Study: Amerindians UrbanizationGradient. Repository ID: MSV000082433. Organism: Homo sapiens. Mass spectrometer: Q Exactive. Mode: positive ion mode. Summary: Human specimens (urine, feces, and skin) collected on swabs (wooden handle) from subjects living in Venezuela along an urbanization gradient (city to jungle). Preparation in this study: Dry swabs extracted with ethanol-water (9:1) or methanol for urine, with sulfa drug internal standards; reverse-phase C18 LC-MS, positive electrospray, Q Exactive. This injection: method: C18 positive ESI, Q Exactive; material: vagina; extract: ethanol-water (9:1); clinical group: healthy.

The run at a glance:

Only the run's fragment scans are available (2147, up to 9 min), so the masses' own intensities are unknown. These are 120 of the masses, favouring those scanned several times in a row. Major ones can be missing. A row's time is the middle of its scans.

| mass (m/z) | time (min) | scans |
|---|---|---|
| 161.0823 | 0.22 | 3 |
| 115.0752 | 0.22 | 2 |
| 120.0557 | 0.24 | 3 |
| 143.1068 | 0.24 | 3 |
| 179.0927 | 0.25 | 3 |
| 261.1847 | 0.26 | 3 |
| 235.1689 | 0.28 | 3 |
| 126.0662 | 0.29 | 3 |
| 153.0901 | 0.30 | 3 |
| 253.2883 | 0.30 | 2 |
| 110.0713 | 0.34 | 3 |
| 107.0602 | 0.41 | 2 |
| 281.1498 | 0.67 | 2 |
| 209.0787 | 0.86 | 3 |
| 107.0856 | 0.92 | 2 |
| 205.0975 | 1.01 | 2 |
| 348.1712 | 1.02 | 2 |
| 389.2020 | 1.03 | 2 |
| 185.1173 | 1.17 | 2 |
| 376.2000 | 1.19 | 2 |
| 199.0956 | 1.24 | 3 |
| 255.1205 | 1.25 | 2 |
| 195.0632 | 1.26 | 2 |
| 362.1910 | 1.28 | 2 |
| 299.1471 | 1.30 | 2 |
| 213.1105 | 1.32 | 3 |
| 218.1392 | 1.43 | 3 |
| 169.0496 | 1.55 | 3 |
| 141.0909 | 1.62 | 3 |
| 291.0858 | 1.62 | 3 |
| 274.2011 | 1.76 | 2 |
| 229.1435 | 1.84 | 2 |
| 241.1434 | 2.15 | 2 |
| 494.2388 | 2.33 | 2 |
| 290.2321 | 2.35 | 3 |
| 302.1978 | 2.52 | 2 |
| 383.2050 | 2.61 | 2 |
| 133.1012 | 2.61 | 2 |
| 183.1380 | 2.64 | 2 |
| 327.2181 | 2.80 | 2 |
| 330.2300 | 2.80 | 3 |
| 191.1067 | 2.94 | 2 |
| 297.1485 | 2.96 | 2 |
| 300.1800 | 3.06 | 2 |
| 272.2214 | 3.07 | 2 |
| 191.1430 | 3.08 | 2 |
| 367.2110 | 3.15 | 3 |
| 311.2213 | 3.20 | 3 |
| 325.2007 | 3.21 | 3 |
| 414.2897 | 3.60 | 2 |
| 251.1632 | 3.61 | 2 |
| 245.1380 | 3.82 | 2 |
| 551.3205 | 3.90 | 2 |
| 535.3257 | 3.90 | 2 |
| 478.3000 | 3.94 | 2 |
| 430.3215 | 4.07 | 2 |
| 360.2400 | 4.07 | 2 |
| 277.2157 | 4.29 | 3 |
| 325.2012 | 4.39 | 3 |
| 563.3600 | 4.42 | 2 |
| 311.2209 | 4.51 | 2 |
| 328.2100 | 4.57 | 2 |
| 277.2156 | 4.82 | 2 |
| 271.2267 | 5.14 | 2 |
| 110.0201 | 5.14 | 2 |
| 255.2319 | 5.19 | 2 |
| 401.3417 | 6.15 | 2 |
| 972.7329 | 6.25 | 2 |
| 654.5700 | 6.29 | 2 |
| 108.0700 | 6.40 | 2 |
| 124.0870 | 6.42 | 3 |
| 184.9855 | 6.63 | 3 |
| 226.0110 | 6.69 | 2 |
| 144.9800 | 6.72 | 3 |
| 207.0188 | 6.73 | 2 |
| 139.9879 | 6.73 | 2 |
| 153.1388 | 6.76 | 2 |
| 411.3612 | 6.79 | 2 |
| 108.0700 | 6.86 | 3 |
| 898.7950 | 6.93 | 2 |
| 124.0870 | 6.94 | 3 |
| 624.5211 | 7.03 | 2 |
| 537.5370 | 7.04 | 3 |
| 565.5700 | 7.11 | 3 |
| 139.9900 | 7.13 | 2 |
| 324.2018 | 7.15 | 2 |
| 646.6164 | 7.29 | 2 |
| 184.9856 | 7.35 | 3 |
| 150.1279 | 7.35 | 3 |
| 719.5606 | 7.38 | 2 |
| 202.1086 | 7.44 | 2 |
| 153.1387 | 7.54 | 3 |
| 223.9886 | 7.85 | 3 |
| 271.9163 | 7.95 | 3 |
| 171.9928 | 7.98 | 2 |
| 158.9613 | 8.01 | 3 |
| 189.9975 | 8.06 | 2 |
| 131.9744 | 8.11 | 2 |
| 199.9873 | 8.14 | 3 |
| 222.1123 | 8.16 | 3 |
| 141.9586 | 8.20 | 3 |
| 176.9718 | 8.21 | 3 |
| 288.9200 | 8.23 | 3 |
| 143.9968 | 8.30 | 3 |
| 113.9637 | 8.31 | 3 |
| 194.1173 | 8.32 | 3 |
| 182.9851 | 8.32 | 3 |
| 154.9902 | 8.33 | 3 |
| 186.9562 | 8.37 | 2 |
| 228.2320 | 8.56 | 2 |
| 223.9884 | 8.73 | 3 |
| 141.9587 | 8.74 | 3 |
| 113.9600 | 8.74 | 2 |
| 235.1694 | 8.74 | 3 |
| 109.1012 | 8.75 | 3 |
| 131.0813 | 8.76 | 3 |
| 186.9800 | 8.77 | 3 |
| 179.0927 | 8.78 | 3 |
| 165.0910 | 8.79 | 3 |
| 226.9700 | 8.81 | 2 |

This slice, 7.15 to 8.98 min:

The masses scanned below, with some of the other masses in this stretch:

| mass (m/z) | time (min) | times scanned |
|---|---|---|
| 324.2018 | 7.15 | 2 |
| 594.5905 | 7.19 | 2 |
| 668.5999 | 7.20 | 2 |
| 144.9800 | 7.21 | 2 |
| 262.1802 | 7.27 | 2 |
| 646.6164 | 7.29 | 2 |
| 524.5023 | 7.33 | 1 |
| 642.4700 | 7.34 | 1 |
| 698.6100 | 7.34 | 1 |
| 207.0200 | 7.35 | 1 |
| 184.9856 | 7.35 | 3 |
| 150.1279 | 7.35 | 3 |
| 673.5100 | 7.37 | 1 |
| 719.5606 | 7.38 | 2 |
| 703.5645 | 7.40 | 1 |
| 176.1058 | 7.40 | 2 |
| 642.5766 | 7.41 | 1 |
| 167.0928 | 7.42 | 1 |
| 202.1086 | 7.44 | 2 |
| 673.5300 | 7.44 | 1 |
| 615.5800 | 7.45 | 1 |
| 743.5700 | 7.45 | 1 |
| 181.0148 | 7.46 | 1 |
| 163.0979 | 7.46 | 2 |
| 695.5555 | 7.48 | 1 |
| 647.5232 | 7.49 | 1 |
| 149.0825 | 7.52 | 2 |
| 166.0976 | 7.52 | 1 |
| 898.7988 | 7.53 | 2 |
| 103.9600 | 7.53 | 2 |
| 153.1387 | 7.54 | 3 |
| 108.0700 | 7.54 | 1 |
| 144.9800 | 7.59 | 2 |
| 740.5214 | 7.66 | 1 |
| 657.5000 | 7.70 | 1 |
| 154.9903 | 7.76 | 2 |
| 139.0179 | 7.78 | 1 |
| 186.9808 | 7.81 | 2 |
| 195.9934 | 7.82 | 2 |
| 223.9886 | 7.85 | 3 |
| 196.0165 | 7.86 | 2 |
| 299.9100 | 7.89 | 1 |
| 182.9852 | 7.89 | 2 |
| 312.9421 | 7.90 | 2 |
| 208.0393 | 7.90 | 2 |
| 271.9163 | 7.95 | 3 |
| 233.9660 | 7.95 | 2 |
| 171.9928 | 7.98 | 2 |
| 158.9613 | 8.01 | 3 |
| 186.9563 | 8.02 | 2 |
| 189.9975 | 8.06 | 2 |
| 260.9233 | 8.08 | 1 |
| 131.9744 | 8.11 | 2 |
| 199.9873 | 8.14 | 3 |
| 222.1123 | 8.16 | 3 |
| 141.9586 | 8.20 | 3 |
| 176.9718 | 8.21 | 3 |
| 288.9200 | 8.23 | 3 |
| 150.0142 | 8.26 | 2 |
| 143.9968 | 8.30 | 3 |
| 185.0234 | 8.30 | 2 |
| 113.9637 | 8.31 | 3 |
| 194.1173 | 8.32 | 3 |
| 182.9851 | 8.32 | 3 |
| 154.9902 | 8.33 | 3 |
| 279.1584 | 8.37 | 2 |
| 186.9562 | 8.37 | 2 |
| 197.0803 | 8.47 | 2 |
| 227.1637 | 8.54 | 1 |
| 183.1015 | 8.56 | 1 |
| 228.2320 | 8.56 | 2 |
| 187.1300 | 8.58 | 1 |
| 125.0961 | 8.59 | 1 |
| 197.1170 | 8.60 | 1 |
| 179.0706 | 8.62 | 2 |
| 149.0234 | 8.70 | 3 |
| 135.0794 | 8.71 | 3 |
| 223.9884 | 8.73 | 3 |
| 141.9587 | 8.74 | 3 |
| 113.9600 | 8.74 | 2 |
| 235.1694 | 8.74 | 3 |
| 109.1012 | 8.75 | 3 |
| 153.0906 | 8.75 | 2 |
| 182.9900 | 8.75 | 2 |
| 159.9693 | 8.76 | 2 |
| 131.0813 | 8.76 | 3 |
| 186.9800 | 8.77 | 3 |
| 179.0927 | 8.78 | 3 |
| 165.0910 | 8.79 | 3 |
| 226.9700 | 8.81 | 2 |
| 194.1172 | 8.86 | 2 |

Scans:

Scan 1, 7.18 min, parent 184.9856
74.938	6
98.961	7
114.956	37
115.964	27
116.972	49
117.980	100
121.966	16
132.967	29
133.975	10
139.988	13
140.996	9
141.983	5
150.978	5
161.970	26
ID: Likely inorganic or metal-containing ion. (p = 0.80)

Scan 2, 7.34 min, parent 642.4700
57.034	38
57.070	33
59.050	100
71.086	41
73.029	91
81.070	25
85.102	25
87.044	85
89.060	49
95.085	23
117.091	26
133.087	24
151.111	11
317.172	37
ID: Fragments with one fitting formula: 95.085 C7H11+, 89.060 C4H9O2+, 87.044 C4H7O2+, 85.102 C6H13+, 81.070 C6H9+, 73.029 C3H5O2+, 71.086 C5H11+, 59.050 C3H7O+, 57.070 C4H9+, 57.034 C3H5O+. Often a marker: 89.060 (polyethylene glycol unit); isomers are possible. No formula scored well. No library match.

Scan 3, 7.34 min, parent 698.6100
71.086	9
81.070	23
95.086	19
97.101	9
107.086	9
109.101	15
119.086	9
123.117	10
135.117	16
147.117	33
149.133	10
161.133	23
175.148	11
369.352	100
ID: Likely formula C45H76O4 ([M+NH4]+, ion C45H80NO4+). (p = 0.80).
Annotated peaks:
- m/z 71.086 C5H11+
- m/z 81.070 C6H9+
- m/z 95.086 C7H11+
- m/z 97.101 C7H13+
- m/z 107.086 C8H11+
- m/z 109.101 C8H13+
- m/z 119.086 C9H11+
- m/z 123.117 C9H15+
- m/z 135.117 C10H15+
- m/z 147.117 C11H15+
- m/z 149.133 C11H17+
- m/z 161.133 C12H17+
- m/z 175.148 C13H19+
- m/z 369.352 C27H45+

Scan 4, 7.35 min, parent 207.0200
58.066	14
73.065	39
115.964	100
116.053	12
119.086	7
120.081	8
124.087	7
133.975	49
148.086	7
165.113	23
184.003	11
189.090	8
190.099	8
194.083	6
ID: No formula scored well. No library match.

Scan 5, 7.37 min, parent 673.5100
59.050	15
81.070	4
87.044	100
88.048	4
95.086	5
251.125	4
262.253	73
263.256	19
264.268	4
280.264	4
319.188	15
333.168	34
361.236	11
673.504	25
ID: Fragments with one fitting formula: 87.044 C4H7O2+, 59.050 C3H7O+. No formula scored well. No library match.

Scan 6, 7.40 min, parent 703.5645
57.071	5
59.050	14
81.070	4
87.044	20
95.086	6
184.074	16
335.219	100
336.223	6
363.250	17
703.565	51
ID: Elutes with scan 3, and together they fit one molecule, C45H76O4, as [M+NH4]+ there and [M+Na]+ here. That would make the ion C45H76NaO4+.
Annotated peaks:
- m/z 57.071 C4H9+
- m/z 59.050 C3H7O+
- m/z 87.044 C4H7O2+
- m/z 95.086 C7H11+
- m/z 335.219 C18H32NaO4+
- m/z 363.250 C20H36NaO4+
- m/z 703.565 precursor

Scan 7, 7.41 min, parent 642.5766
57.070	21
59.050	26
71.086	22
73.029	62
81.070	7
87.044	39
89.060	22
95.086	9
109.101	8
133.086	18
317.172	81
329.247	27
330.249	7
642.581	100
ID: Ion formula probably C37H76N3O5+. This ion alone may not settle the call. (p = 0.56).
Annotated peaks:
- m/z 57.070 C4H9+
- m/z 59.050 C3H7O+
- m/z 71.086 C5H11+
- m/z 73.029 C3H5O2+
- m/z 81.070 C6H9+
- m/z 87.044 C4H7O2+
- m/z 95.086 C7H11+
- m/z 109.101 C8H13+
- m/z 642.581 precursor

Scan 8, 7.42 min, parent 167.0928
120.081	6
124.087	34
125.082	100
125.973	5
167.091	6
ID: Ion formula probably C7H11N4O+. (p = 0.82).
Chance of each structure for C7H10N4O [M+H]+:
- CC(=O)Nc1nc(C)nc(C)n1 (in silico), p=0.13
- CC(=O)Nc1ncc(C)c(N)n1 (in silico), p=0.03
- other, p=0.84
Annotated peaks:
- m/z 124.087 C6H10N3+ (loss of HNCO)
- m/z 125.082 C5H9N4+ (loss of C2H2O)
- m/z 167.091 precursor

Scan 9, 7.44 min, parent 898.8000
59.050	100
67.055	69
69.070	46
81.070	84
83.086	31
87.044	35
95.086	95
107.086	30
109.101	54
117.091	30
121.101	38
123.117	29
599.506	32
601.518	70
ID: Fragments with one fitting formula: 123.117 C9H15+, 109.101 C8H13+, 107.086 C8H11+, 95.086 C7H11+, 87.044 C4H7O2+, 83.086 C6H11+, 81.070 C6H9+, 69.070 C5H9+, 67.055 C5H7+, 59.050 C3H7O+. No formula scored well. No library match.

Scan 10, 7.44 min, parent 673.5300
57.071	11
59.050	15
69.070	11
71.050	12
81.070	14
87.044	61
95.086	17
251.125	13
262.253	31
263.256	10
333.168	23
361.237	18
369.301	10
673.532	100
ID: Fragments with one fitting formula: 95.086 C7H11+, 87.044 C4H7O2+, 81.070 C6H9+, 71.050 C4H7O+, 69.070 C5H9+, 59.050 C3H7O+, 57.071 C4H9+. No formula scored well. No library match.

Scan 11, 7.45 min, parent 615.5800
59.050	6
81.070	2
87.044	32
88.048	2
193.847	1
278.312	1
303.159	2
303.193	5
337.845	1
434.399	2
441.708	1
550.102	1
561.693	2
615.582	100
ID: Likely inorganic or metal-containing ion. This scan alone may not settle the call. (p = 0.78)

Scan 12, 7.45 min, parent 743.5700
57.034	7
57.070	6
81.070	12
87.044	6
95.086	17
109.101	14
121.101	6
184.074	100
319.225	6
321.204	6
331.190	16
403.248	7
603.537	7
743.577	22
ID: Ion formula probably C41H80N2O7P+. This ion alone may not settle the call. (p = 0.85).
Annotated peaks:
- m/z 57.034 C3H5O+
- m/z 57.070 C4H9+
- m/z 81.070 C6H9+
- m/z 87.044 C4H7O2+
- m/z 95.086 C7H11+
- m/z 109.101 C8H13+
- m/z 184.074 C5H15NO4P+
- m/z 319.225 C20H31O3+
- m/z 743.577 precursor

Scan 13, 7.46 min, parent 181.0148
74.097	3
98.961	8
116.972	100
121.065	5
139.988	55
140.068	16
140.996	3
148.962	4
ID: Likely inorganic or metal-containing ion. (p = 0.80)

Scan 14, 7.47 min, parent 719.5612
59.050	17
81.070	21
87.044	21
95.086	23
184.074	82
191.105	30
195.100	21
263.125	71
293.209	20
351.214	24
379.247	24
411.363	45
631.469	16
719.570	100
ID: Fragments with one fitting formula: 95.086 C7H11+, 87.044 C4H7O2+, 81.070 C6H9+, 59.050 C3H7O+. No formula scored well. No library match.

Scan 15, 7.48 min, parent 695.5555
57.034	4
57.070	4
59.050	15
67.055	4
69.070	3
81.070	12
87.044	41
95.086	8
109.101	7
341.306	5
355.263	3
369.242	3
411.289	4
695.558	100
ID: Fragments with one fitting formula: 109.101 C8H13+, 95.086 C7H11+, 87.044 C4H7O2+, 81.070 C6H9+, 69.070 C5H9+, 67.055 C5H7+, 59.050 C3H7O+, 57.070 C4H9+, 57.034 C3H5O+. Ranked ion formulas (unconfirmed): C40H75N2O7+, score 0.13. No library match.

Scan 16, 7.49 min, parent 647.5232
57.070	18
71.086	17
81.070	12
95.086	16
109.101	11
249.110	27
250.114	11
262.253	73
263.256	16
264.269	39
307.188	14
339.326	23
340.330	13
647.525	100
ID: Fragments with one fitting formula: 109.101 C8H13+, 95.086 C7H11+, 81.070 C6H9+, 71.086 C5H11+, 57.070 C4H9+. No formula scored well. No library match.

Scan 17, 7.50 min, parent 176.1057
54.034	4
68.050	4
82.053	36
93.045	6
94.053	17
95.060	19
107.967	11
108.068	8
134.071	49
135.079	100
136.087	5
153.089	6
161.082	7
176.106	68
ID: Ion formula probably C11H14NO+. The call may need more than this one scan.

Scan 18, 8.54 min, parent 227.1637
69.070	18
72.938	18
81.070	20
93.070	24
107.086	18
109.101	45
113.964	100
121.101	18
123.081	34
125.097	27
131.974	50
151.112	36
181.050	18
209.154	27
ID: Ion formula probably C13H23O3+. (p = 0.63).
Annotated peaks:
- m/z 69.070 C5H9+
- m/z 81.070 C6H9+
- m/z 93.070 C7H9+
- m/z 107.086 C8H11+
- m/z 109.101 C8H13+
- m/z 151.112 C10H15O+ (loss of C3H8O2)
- m/z 209.154 C13H21O2+ (loss of H2O)

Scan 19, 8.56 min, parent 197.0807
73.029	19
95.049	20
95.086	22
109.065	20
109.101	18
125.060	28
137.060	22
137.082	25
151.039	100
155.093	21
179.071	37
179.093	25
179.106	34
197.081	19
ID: Likely formula C10H12O4 ([M+H]+, ion C10H13O4+). (p = 0.75).
Annotated peaks:
- m/z 73.029 C3H5O2+
- m/z 95.049 C6H7O+
- m/z 95.086 C7H11+
- m/z 109.065 C7H9O+ (loss of C3H4O3)
- m/z 109.101 C8H13+ (loss of C2O4)
- m/z 125.060 C7H9O2+ (loss of C3H4O2)
- m/z 137.060 C8H9O2+ (loss of C2H4O2)
- m/z 151.039 C8H7O3+ (loss of C2H6O)
- m/z 179.071 C10H11O3+ (loss of H2O)
- m/z 197.081 precursor

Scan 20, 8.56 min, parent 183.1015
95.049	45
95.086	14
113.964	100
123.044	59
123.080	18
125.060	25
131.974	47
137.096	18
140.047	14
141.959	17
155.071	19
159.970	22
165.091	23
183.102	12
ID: Likely formula C10H14O3 ([M+H]+, ion C10H15O3+). (p = 0.81).
Annotated peaks:
- m/z 95.049 C6H7O+ (loss of C4H8O2)
- m/z 95.086 C7H11+ (loss of C3H4O3)
- m/z 123.044 C7H7O2+ (loss of C3H8O)
- m/z 125.060 C7H9O2+ (loss of C3H6O)
- m/z 137.096 C9H13O+ (loss of CH2O2)
- m/z 140.047 C7H8O3+•
- m/z 155.071 C8H11O3+ (loss of C2H4)
- m/z 165.091 C10H13O2+ (loss of H2O)
- m/z 183.102 precursor

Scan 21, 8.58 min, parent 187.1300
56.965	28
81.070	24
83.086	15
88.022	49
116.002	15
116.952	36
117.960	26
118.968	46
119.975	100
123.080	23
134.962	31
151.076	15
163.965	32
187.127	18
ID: No formula scored well. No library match.

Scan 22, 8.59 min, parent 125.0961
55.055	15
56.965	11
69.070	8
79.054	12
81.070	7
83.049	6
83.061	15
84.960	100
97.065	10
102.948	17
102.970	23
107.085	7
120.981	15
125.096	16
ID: Likely formula C8H12O ([M+H]+, ion C8H13O+). Some main peaks are unassigned, so the spectrum may be mixed.

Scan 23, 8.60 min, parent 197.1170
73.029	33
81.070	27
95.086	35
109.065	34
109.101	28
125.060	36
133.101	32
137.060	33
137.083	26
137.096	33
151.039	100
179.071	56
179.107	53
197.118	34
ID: Ion formula C11H17O3+; adduct and structure open. (p = 1.00).
Chance of each structure for C11H16O3 [M+H]+:
- Loliolide, CC1(C)CC(O)CC2(C)OC(=O)C=C12, p=0.10
- other, p=0.90
Annotated peaks:
- m/z 73.029 C3H5O2+
- m/z 81.070 C6H9+
- m/z 95.086 C7H11+
- m/z 109.065 C7H9O+ (loss of C4H8O2)
- m/z 109.101 C8H13+ (loss of C3H4O3)
- m/z 125.060 C7H9O2+ (loss of C4H8O)
- m/z 137.060 C8H9O2+ (loss of C3H8O)
- m/z 137.096 C9H13O+ (loss of C2H4O2)
- m/z 179.107 C11H15O2+ (loss of H2O)
- m/z 197.118 precursor

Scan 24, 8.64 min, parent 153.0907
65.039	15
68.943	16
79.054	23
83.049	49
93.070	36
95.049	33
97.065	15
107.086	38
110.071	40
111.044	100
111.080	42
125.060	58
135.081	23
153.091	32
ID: Ion formula probably C9H13O2+. (p = 0.78).
Annotated peaks:
- m/z 65.039 C5H5+ (loss of C4H8O2)
- m/z 79.054 C6H7+ (loss of C3H6O2)
- m/z 83.049 C5H7O+ (loss of C4H6O)
- m/z 93.070 C7H9+ (loss of C2H4O2)
- m/z 95.049 C6H7O+ (loss of C3H6O)
- m/z 97.065 C6H9O+ (loss of C3H4O)
- m/z 107.086 C8H11+ (loss of CH2O2)
- m/z 111.044 C6H7O2+ (loss of C3H6)
- m/z 111.080 C7H11O+ (loss of C2H2O)
- m/z 125.060 C7H9O2+ (loss of C2H4)
- m/z 135.081 C9H11O+ (loss of H2O)
- m/z 153.091 precursor

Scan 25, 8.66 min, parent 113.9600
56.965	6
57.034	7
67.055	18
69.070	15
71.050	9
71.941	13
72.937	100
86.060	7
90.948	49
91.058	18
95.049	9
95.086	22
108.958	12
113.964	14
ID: Likely inorganic or metal-containing ion. This scan alone may not settle the call. (p = 0.66)

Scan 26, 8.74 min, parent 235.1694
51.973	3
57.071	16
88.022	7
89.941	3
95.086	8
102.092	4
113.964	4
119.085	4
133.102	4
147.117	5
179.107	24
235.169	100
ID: [M+H]+ of C15H22O2; probably 3,5-Ditert-butyl-4-hydroxybenzaldehyde, CC(C)(C)c1cc(C=O)cc(C(C)(C)C)c1O or a near isomer. (p = 0.78).
Chance of each structure for C15H22O2 [M+H]+:
- 3,5-Ditert-butyl-4-hydroxybenzaldehyde, CC(C)(C)c1cc(C=O)cc(C(C)(C)C)c1O, p=0.39
- 3,5-Di-tert-butylsalicylaldehyde, CC(C)(C)c1cc(C=O)c(O)c(C(C)(C)C)c1, p=0.09
- other, p=0.52
Annotated peaks:
- m/z 57.071 C4H9+
- m/z 95.086 C7H11+
- m/z 119.085 C9H11+
- m/z 147.117 C11H15+ (loss of C4H8O2)
- m/z 179.107 C11H15O2+ (loss of C4H8)
- m/z 235.169 precursor

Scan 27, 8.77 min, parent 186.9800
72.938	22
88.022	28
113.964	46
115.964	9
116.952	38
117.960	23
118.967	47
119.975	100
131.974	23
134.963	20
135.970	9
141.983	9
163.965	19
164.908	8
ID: Likely inorganic or metal-containing ion. (p = 0.80)

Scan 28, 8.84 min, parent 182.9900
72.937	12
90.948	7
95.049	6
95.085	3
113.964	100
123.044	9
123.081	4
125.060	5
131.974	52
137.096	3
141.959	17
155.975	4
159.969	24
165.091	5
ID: Likely inorganic or metal-containing ion. This scan alone may not settle the call. (p = 0.78)

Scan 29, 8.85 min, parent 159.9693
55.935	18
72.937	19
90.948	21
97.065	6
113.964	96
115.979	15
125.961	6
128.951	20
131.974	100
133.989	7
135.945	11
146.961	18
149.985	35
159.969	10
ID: Likely inorganic or metal-containing ion. (p = 0.80)

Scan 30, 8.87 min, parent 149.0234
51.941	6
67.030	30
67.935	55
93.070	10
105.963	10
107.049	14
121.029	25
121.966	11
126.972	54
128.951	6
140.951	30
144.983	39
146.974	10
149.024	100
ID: Ion formula probably C8H5O3+. This scan alone may not settle the call. Some main peaks are unassigned, so the spectrum may be mixed.

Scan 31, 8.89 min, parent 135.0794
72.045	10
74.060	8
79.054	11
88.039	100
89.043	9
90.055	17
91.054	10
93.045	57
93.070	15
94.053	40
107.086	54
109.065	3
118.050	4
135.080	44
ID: Losses from the precursor: CO to 107.086, C2H2O to 93.070. Fragments with one fitting formula: 107.086 C8H11+, 93.070 C7H9+, 93.045 C5H5N2+, 91.054 C7H7+, 79.054 C6H7+. No formula scored well. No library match.

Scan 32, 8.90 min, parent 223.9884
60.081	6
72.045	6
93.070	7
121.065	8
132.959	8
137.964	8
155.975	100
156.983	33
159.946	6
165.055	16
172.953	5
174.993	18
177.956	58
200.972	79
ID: Likely inorganic or metal-containing ion. (p = 0.80)

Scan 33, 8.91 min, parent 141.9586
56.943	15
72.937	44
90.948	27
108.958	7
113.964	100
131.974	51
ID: Likely inorganic or metal-containing ion. (p = 0.80)

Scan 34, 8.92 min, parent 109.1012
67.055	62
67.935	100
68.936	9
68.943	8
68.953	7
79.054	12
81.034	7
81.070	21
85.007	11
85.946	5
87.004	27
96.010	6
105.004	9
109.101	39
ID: Ion formula C8H13+; adduct and structure open.

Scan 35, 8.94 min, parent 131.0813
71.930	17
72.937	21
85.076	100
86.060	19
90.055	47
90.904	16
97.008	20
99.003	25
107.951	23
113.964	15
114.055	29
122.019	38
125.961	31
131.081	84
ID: Ion formula C5H11N2O2+; adduct and structure open.

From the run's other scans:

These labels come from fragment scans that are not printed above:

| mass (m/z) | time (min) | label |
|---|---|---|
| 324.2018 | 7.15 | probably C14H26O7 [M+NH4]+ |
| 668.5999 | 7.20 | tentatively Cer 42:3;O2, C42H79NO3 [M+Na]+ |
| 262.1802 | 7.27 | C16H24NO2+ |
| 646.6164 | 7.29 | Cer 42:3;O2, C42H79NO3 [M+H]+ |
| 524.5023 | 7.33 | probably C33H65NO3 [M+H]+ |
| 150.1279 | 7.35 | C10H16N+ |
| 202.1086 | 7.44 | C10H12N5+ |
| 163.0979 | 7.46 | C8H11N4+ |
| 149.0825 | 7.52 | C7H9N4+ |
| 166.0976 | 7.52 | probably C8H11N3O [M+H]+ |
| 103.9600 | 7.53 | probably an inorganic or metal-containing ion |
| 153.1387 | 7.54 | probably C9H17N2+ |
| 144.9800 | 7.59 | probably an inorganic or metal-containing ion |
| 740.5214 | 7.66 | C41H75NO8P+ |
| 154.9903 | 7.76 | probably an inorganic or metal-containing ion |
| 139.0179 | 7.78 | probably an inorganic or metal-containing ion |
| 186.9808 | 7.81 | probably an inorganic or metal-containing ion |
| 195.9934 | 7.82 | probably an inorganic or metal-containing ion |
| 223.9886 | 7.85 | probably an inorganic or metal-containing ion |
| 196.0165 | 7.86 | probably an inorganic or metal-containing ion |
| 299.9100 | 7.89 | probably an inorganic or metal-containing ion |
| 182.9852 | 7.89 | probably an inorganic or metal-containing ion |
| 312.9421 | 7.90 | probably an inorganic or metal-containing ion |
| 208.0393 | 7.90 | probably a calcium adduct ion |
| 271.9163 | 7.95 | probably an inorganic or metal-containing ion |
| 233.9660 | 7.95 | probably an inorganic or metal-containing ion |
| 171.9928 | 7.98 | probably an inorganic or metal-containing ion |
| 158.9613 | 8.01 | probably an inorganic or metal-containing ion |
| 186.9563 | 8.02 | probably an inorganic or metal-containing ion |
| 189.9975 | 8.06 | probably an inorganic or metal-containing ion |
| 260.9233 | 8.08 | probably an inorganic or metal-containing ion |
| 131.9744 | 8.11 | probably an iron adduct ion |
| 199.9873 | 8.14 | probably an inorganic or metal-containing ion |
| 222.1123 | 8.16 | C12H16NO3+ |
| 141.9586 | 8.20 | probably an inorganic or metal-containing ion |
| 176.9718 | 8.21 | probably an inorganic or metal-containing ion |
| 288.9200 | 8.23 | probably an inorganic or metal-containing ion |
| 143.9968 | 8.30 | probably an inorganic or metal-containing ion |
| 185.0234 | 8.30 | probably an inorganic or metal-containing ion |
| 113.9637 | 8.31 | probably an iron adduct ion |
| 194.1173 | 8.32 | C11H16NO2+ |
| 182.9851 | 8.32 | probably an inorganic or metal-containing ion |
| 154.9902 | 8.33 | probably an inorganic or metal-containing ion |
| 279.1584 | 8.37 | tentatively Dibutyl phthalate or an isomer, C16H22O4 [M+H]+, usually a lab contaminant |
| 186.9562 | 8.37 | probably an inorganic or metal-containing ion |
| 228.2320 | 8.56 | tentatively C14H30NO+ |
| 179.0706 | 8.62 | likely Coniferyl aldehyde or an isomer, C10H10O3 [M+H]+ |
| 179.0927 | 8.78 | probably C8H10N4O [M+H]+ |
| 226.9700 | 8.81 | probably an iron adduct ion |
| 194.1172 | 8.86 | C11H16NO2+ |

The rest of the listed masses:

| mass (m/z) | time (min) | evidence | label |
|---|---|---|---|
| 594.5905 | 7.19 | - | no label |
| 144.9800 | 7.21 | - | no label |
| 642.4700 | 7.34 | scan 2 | no label |
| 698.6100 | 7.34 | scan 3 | probably C45H76O4 [M+NH4]+ |
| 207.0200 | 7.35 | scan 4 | no label |
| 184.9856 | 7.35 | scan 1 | probably an inorganic or metal-containing ion |
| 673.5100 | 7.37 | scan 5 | no label |
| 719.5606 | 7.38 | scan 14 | no label |
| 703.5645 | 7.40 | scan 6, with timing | probably [M+Na]+ of the molecule that gives 698.6100 (C45H76O4) |
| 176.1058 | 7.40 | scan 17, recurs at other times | tentatively C11H14NO+ (perhaps background, or a peak's tail) |
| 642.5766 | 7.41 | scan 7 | tentatively C37H76N3O5+ |
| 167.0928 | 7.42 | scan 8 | tentatively C7H11N4O+ |
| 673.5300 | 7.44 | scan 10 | no label |
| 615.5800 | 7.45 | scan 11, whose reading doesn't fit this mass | no label |
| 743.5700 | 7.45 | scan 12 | tentatively C41H80N2O7P+ |
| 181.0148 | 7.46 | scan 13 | probably an inorganic or metal-containing ion |
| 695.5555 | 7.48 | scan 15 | no label |
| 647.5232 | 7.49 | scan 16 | no label |
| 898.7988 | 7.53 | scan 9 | no label |
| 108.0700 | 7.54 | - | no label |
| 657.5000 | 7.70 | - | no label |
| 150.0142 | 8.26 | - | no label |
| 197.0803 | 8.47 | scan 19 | probably C10H12O4 [M+H]+ |
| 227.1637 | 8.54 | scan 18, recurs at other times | tentatively C13H23O3+ (perhaps background, or a peak's tail) |
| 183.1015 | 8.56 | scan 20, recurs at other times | probably C10H14O3 [M+H]+ (perhaps background, or a peak's tail) |
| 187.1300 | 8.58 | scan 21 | no label |
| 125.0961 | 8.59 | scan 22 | probably C8H12O [M+H]+ (the spectrum may be mixed) |
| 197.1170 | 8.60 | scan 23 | C11H17O3+ |
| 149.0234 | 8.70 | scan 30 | tentatively C8H5O3+ (the spectrum may be mixed) |
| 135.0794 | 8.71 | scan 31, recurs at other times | no label (perhaps background, or a peak's tail) |
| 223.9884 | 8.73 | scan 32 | probably an inorganic or metal-containing ion |
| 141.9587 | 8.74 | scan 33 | probably an inorganic or metal-containing ion |
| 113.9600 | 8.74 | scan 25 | probably an inorganic or metal-containing ion |
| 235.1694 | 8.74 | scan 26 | likely 3,5-Ditert-butyl-4-hydroxybenzaldehyde or an isomer, C15H22O2 [M+H]+, usually a lab contaminant |
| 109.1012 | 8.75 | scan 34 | probably C8H13+ |
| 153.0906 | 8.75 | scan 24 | tentatively C9H13O2+ |
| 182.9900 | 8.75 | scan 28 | probably an inorganic or metal-containing ion |
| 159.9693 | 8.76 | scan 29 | probably an inorganic or metal-containing ion |
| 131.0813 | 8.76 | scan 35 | probably C5H11N2O2+ |
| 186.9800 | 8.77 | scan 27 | probably an inorganic or metal-containing ion |
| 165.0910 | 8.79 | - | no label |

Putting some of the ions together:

- At 7.34 min, 2 masses probably come from one molecule, C45H76O4: 698.6100 [M+NH4]+ and 703.5645 [M+Na]+.